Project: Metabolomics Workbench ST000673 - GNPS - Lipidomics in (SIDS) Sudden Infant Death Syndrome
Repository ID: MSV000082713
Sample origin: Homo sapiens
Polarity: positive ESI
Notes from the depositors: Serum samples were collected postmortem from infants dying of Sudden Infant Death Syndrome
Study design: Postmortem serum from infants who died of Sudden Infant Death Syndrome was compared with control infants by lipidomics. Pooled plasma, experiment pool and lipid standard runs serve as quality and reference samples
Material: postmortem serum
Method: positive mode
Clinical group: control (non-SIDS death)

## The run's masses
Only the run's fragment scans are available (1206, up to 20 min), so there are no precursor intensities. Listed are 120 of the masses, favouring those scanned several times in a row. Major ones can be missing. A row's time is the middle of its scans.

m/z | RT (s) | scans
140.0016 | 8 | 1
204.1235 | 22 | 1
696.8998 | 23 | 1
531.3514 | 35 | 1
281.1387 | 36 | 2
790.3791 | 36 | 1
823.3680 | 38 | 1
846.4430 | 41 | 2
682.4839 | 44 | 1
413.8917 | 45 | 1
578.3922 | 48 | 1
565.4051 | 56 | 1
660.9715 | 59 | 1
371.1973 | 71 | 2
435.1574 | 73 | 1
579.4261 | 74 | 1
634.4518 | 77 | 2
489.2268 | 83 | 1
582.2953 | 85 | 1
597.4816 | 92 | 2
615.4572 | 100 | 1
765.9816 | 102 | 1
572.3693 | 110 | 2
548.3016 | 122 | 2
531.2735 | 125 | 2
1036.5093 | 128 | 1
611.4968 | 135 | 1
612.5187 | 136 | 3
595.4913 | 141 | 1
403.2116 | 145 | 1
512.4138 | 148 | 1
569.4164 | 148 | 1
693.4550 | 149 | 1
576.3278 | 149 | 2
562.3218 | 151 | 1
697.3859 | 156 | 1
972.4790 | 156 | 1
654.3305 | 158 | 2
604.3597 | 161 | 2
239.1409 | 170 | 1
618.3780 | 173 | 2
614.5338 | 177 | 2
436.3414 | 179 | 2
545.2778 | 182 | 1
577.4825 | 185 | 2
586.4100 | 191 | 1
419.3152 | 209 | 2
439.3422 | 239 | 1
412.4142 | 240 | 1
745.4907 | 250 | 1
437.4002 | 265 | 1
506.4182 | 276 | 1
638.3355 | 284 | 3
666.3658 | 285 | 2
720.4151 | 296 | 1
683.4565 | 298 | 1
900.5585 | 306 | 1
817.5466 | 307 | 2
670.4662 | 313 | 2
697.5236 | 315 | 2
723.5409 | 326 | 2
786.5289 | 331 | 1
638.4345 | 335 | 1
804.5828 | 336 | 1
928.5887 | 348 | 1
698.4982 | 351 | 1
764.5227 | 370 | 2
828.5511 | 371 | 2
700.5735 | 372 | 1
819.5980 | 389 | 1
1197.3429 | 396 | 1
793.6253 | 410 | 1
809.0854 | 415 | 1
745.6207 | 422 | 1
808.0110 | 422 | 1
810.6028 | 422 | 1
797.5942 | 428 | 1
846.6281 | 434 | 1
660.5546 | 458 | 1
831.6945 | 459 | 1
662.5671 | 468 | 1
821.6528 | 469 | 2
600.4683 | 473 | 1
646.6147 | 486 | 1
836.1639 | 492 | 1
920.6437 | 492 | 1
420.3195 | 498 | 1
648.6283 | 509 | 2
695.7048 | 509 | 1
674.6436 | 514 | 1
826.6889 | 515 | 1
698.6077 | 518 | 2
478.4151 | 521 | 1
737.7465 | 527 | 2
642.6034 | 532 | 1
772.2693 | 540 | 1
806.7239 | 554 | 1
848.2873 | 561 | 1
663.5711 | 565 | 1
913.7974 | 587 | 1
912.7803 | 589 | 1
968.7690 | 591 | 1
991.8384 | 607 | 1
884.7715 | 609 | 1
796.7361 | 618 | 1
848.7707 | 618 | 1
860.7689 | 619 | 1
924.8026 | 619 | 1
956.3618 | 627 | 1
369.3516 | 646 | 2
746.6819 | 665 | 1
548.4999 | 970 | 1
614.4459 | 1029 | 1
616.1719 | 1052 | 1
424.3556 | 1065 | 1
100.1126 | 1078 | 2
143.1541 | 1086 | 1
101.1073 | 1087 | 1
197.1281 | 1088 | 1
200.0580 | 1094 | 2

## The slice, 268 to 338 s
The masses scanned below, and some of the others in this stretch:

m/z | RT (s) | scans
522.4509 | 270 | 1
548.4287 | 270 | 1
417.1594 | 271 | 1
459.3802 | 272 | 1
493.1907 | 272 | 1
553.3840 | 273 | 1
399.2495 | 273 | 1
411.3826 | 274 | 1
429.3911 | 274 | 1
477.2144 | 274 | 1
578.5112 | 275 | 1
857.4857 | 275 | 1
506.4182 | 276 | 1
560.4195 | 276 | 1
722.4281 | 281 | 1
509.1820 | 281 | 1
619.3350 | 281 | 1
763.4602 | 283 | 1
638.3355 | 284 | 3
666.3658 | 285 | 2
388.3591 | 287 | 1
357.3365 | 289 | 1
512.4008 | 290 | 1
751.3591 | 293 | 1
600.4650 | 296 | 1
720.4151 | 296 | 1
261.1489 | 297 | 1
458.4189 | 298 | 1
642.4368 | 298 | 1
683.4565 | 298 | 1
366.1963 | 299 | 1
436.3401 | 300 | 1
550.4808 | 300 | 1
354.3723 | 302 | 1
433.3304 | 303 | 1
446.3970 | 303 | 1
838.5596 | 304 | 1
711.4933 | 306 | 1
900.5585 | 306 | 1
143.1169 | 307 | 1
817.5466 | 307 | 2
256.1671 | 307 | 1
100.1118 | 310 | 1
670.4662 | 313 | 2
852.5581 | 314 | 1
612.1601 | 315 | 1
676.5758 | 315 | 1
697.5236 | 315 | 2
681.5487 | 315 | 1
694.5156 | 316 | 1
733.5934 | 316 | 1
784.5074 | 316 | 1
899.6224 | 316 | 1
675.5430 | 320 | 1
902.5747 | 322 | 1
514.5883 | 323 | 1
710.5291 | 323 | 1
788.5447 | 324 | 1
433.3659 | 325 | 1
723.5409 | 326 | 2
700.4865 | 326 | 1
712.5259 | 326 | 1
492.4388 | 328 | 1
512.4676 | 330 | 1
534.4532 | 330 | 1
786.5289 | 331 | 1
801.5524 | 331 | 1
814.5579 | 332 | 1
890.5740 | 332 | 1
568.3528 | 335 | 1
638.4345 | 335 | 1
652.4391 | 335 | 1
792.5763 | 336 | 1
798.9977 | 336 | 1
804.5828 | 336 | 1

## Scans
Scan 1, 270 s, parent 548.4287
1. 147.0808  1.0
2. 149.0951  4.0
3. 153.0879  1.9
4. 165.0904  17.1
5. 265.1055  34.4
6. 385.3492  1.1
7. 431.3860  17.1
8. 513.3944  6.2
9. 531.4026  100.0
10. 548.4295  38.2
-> vitamin e succinate, Cc1c(C)c2c(c(C)c1OC(=O)CCC(=O)O)CCC(C)(CCCC(C)CCCC(C)CCCC(C)C)O2 or a close isomer (C33H54O5, [M+NH4]+). Class: Prenol lipids.
Peaks:
- m/z 165.0904 C10H13O2+
- m/z 431.3860 C29H51O2+ (C4H7NO3 lost)
- m/z 513.3944 C33H53O4+ (H2O + NH3 lost)
- m/z 531.4026 C33H55O5+ (NH3 lost)
- m/z 548.4295 precursor

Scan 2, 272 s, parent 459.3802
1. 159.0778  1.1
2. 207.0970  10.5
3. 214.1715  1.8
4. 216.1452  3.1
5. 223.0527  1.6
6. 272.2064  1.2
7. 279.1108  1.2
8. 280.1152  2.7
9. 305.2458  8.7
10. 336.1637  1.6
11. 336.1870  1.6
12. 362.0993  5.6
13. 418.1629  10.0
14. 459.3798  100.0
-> The ion is C28H52NaO3+. This ion alone may not settle the call.

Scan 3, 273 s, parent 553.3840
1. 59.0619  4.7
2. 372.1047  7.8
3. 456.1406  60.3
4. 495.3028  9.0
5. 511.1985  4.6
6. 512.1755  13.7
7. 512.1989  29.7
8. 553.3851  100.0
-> Elutes with scan 1, and the two masses fit one molecule, C33H54O5, as [M+NH4]+ there and [M+Na]+ here. The ion is then C33H54NaO5+.

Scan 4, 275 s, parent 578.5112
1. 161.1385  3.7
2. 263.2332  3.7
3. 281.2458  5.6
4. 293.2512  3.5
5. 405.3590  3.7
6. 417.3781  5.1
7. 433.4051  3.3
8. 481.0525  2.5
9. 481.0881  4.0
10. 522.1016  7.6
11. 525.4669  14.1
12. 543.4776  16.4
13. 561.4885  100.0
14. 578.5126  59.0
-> Likely formula C36H64O4 ([M+NH4]+, ion C36H68NO4+). Class: Fatty Acyls.
Peaks:
- m/z 525.4669 C36H61O2+ (2 H2O + NH3 lost)
- m/z 543.4776 C36H63O3+ (H2O + NH3 lost)
- m/z 561.4885 C36H65O4+ (NH3 lost)
- m/z 578.5126 precursor

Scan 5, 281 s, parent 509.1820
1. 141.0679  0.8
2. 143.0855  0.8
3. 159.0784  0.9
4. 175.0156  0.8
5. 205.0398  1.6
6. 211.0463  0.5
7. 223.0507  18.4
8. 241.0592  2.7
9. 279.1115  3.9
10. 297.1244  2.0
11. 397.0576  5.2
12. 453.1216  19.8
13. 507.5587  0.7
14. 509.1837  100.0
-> Likely metal adduct ion.

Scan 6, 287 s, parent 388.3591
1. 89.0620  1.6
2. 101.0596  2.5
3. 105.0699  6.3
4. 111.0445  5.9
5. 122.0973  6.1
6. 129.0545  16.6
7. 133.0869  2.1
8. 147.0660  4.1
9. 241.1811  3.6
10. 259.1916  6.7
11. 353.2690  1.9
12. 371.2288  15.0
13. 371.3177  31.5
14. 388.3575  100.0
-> Fragments with one fitting formula: 133.0869 C6H13O3+, 122.0973 C8H12N+, 111.0445 C6H7O2+, 105.0699 C8H9+.

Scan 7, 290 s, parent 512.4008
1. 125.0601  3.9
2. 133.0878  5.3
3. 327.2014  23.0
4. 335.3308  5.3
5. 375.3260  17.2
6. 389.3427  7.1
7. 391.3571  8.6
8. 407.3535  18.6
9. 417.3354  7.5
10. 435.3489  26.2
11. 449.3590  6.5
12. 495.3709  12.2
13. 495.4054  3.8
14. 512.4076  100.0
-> Fragments with one fitting formula: 125.0601 C7H9O2+.

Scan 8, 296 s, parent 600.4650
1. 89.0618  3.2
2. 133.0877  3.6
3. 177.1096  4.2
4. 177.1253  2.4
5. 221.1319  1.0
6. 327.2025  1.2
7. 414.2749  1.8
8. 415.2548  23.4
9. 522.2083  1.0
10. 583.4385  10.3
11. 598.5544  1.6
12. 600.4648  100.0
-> Ion formula probably C30H66NO10+. The call may need more than this one scan.
Peaks:
- m/z 221.1319 C17H17+
- m/z 327.2025 C14H31O8+
- m/z 415.2548 C18H39O10+ (C12H27N lost)
- m/z 583.4385 C30H63O10+ (NH3 lost)
- m/z 600.4648 precursor
Candidates for C30H62O10 [M+NH4]+, with the chance of each:
- Polidocanol, CCCCCCCCCCCCOCCOCCOCCOCCOCCOCCOCCOCCOCCO 0.34
- none of these 0.66

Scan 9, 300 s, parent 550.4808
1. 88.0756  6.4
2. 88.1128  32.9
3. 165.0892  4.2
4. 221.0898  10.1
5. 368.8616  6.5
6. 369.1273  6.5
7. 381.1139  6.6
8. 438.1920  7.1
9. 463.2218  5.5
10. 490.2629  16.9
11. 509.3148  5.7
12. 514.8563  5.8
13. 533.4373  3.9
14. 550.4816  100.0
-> Fragments with one fitting formula: 88.1128 C5H14N+, 88.0756 C4H10NO+.

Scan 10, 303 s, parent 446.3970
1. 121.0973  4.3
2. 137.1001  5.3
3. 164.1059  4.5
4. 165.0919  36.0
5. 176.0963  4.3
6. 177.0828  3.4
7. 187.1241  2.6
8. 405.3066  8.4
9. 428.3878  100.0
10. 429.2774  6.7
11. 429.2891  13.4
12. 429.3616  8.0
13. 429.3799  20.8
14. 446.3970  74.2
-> Tentative formulas, best first: C29H52NO2+ 0.88. The first would be C29H51NO2 as [M+H]+. Under C29H52NO2+: assigned product ions: 428.3878 C29H50NO+, 165.0919 C10H13O2+. Precursor loses H2O to 428.3878.

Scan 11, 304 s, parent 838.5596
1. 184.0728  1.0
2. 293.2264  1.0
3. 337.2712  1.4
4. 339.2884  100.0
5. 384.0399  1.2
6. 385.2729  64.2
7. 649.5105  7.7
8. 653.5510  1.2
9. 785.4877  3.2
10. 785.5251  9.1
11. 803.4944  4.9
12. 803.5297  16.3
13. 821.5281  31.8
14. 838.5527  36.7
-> Ion formula probably C46H81NO10P+.
Peaks:
- m/z 339.2884 C21H39O3+
- m/z 821.5281 C46H78O10P+ (NH3 lost)
- m/z 838.5527 precursor

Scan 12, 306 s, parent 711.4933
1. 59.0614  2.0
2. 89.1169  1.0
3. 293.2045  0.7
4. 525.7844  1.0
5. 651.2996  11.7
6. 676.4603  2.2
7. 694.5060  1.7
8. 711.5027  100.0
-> Precursor loses H2O + NH3 to 676.4603. Fragments with one fitting formula: 59.0614 C2H7N2+.

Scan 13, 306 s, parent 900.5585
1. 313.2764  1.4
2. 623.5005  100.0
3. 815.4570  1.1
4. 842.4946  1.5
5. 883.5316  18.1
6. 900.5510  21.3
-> [M+NH4]+ of PI 38:6, C47H79O13P (rule-based lipid annotation). Sum composition; the individual chains are not resolved.
Peaks:
- m/z 883.5316 C47H80O13P+ (NH3 lost)
- m/z 900.5510 precursor

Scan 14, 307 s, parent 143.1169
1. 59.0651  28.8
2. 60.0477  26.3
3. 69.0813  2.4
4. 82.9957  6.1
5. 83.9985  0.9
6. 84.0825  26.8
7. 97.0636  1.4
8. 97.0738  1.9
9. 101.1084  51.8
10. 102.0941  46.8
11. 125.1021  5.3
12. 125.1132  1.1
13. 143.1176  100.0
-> Ion formula probably C7H15N2O+. The call may need more than this one scan.

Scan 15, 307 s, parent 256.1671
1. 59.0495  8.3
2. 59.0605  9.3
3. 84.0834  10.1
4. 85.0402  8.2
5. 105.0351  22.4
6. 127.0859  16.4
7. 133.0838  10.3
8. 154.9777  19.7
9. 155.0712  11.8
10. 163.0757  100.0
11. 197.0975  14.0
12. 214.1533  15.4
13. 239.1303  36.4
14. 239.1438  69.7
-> Ion formula probably C12H22N3O3+. This scan alone may not settle the call.

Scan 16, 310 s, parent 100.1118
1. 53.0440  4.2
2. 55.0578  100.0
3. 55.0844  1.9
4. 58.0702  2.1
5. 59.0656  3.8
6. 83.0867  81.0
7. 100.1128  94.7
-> Ion formula probably C6H14N+. This scan alone may not settle the call.

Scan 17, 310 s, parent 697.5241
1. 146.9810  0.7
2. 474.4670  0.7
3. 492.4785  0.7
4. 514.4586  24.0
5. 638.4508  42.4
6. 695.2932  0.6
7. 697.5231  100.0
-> [M+Na]+ of SM 32:1;O2, C37H75N2O6P.
Peaks:
- m/z 514.4586 C32H61NNaO2+ (C5H14NO4P lost)
- m/z 638.4508 C34H66NNaO6P+ (C3H9N lost)
- m/z 697.5231 precursor

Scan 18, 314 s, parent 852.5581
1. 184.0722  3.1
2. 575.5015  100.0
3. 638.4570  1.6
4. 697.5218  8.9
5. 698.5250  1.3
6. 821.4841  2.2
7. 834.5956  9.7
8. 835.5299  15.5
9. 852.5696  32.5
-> [M+NH4]+ of PI 34:2, C43H79O13P (rule-based lipid annotation).
Peaks:
- m/z 575.5015 C37H67O4+
- m/z 835.5299 C43H80O13P+ (NH3 lost)
- m/z 852.5696 precursor

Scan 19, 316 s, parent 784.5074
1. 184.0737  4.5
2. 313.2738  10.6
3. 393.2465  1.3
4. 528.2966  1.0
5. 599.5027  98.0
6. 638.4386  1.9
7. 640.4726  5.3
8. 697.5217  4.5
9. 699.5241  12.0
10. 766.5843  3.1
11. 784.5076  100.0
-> [M+H]+ of PS 36:4, C42H74NO10P (rule-based lipid annotation).
Peaks:
- m/z 313.2738 C19H37O3+
- m/z 599.5027 C39H67O4+ (C3H8NO6P lost)
- m/z 640.4726 C36H67NO6P+ (C6H8O4 lost)
- m/z 784.5076 precursor

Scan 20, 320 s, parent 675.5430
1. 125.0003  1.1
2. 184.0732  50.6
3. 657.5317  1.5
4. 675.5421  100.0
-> Comes out with scan 17, and together they fit one molecule, C37H75N2O6P, as [M+Na]+ there and [M+H]+ here. The ion is then C37H76N2O6P+.
Peaks:
- m/z 184.0732 C5H15NO4P+
- m/z 675.5421 precursor

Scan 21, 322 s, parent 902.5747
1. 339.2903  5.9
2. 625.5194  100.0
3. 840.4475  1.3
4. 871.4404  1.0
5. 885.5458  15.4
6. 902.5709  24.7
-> Lipid: PI 38:5 (C47H81O13P, [M+NH4]+).
Peaks:
- m/z 339.2903 C21H39O3+
- m/z 885.5458 C47H82O13P+ (NH3 lost)
- m/z 902.5709 precursor

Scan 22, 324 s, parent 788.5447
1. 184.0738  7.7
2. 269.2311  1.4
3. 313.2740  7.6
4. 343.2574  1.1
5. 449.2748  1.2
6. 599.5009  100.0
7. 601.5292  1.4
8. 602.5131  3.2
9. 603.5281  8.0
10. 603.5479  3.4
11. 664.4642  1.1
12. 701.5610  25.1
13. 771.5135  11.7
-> [M+NH4]+ of PG 36:4, C42H75O10P (rule-based lipid annotation).
Peaks:
- m/z 313.2740 C19H37O3+
- m/z 599.5009 C39H67O4+
- m/z 771.5135 C42H76O10P+ (NH3 lost)

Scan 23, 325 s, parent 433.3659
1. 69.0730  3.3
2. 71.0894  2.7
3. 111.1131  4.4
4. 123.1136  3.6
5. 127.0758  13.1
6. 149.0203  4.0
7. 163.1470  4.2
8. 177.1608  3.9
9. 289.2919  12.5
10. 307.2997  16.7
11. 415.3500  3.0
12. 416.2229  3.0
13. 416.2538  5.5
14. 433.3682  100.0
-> Fragments with one fitting formula: 127.0758 C7H11O2+.

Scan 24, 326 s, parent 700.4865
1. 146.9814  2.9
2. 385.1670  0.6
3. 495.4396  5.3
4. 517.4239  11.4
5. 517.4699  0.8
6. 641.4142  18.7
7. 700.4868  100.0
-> Tentatively the lipid PC 28:0 (C36H72NO8P, [M+Na]+).
Peaks:
- m/z 146.9814 C2H5NaO4P+
- m/z 641.4142 C33H63NaO8P+ (C3H9N lost)
- m/z 700.4868 precursor

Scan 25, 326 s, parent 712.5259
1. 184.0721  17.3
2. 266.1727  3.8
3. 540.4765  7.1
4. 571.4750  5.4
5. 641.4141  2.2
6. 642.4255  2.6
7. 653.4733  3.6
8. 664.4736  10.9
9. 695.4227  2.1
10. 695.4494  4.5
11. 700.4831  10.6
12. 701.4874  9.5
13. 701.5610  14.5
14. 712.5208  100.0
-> ether phosphatidylcholine; PC O-32:4; C40H74NO7P; [M+H]+.
Peaks:
- m/z 540.4765 C36H62NO2+
- m/z 571.4750 C37H63O4+
- m/z 664.4736 C38H67NO6P+
- m/z 712.5208 precursor

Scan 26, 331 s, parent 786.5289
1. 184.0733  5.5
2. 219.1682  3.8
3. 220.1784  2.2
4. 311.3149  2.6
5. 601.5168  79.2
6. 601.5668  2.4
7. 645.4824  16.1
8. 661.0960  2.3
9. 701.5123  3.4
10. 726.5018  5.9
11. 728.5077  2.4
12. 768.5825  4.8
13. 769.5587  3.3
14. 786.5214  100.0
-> phosphatidylserine; PS 36:3; C42H76NO10P; [M+H]+.
Peaks:
- m/z 601.5168 C39H69O4+ (C3H8NO6P lost)
- m/z 701.5123 C39H74O8P+ (C3H3NO2 lost)
- m/z 786.5214 precursor

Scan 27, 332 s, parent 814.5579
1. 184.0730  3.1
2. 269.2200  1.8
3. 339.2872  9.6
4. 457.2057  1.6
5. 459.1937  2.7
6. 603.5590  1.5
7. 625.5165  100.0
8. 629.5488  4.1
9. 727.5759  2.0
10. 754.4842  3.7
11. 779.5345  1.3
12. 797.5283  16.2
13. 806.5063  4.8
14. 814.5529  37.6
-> Fragments are those of a phosphatidylglycerol (or its isomer BMP). Mass fits PG 38:5, C44H77O10P, as [M+NH4]+.
Peaks:
- m/z 629.5488 C41H73O4+ (C3H8NO6P lost)
- m/z 797.5283 C44H78O10P+ (NH3 lost)
- m/z 814.5529 precursor

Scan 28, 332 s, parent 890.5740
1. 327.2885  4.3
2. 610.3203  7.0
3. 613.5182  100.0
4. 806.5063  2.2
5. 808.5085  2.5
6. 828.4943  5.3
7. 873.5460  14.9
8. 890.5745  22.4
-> Lipid: PI 37:4 (C46H81O13P, [M+NH4]+).
Peaks:
- m/z 327.2885 C20H39O3+
- m/z 613.5182 C40H69O4+
- m/z 873.5460 C46H82O13P+ (NH3 lost)
- m/z 890.5745 precursor

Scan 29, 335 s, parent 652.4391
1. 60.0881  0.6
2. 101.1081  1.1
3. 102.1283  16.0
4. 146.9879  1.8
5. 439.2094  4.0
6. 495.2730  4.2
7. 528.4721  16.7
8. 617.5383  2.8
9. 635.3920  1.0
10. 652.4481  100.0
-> Fragments with one fitting formula: 102.1283 C6H16N+, 101.1081 C5H13N2+.

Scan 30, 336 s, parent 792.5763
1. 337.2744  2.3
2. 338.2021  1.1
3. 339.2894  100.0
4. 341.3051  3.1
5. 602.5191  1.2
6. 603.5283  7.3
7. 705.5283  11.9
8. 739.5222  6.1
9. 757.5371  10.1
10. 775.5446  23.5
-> Likely formula C42H79O10P ([M+NH4]+, ion C42H83NO10P+). Class: Glycerophospholipids.
Peaks:
- m/z 339.2894 C21H39O3+
- m/z 757.5371 C42H78O9P+ (H2O + NH3 lost)
- m/z 775.5446 C42H80O10P+ (NH3 lost)

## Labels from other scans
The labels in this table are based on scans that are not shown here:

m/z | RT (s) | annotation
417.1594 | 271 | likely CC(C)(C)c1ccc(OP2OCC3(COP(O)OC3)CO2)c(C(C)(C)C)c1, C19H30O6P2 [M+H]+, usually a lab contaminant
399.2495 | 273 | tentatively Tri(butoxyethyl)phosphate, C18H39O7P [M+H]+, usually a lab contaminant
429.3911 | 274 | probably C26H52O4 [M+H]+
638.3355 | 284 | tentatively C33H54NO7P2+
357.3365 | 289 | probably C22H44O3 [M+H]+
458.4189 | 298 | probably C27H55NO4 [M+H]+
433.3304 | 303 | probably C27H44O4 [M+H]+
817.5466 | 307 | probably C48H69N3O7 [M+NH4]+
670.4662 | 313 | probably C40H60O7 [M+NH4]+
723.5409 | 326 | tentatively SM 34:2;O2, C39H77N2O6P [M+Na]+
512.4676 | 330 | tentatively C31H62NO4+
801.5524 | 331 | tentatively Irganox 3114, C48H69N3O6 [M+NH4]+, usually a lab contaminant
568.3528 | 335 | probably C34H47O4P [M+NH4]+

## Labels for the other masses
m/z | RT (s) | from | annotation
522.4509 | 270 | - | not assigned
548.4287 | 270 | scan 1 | vitamin e succinate or an isomer, C33H54O5 [M+NH4]+
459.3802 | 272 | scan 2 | probably C28H52NaO3+
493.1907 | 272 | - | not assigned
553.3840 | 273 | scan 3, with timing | probably [M+Na]+ of the molecule that gives 548.4287 (vitamin e succinate or an isomer)
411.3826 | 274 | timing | probably [M+H-H2O]+ of the molecule that gives 429.3911 (C26H52O4)
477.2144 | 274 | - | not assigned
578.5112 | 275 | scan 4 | probably C36H64O4 [M+NH4]+
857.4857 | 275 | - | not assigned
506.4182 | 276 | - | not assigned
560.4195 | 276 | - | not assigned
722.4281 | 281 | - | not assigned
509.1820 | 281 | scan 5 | probably a metal adduct ion
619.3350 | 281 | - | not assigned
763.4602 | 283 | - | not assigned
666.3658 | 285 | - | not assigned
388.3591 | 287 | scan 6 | not assigned
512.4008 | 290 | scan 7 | not assigned
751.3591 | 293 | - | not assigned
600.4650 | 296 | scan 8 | tentatively C30H66NO10+
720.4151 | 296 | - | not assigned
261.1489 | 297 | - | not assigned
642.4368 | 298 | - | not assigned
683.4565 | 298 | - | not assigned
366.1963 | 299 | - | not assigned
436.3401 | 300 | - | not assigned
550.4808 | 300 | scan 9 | not assigned
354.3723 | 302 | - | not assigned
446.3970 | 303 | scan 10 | not assigned
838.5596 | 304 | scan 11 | tentatively C46H81NO10P+
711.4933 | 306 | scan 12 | not assigned
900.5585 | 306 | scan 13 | PI 38:6, C47H79O13P [M+NH4]+
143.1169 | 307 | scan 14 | tentatively C7H15N2O+
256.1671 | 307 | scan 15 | tentatively C12H22N3O3+
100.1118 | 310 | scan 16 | tentatively C6H14N+
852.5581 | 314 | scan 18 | PI 34:2, C43H79O13P [M+NH4]+
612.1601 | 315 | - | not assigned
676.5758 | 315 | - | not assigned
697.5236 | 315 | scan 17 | SM 32:1;O2, C37H75N2O6P [M+Na]+
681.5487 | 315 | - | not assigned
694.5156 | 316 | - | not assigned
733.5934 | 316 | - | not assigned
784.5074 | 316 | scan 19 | PS 36:4, C42H74NO10P [M+H]+
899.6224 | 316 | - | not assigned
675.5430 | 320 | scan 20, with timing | probably [M+H]+ of the molecule that gives 697.5236 (SM 32:1;O2)
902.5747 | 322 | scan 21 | PI 38:5, C47H81O13P [M+NH4]+
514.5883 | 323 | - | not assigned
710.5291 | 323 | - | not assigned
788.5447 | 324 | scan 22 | PG 36:4 or its isomer BMP, C42H75O10P [M+NH4]+
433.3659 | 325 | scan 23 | not assigned
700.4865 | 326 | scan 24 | tentatively PC 28:0, C36H72NO8P [M+Na]+
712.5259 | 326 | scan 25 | PC O-32:4, C40H74NO7P [M+H]+
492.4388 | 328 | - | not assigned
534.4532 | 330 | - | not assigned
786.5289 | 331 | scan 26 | PS 36:3, C42H76NO10P [M+H]+
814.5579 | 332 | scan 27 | PG 38:5 or its isomer BMP, C44H77O10P [M+NH4]+
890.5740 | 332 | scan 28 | PI 37:4, C46H81O13P [M+NH4]+
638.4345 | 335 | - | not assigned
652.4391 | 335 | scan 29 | not assigned
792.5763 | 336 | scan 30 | probably C42H79O10P [M+NH4]+
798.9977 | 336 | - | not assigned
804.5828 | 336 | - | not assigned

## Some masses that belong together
- At 270 s, 2 masses probably come from one molecule, vitamin e succinate or an isomer (C33H54O5): 548.4287 [M+NH4]+ and 553.3840 [M+Na]+.
- At 274 s, 2 masses probably come from one molecule, C26H52O4: 429.3911 [M+H]+ and 411.3826 [M+H-H2O]+.
- At 315 s, 2 masses probably come from one molecule, SM 32:1;O2 (C37H75N2O6P): 697.5236 [M+Na]+ and 675.5430 [M+H]+.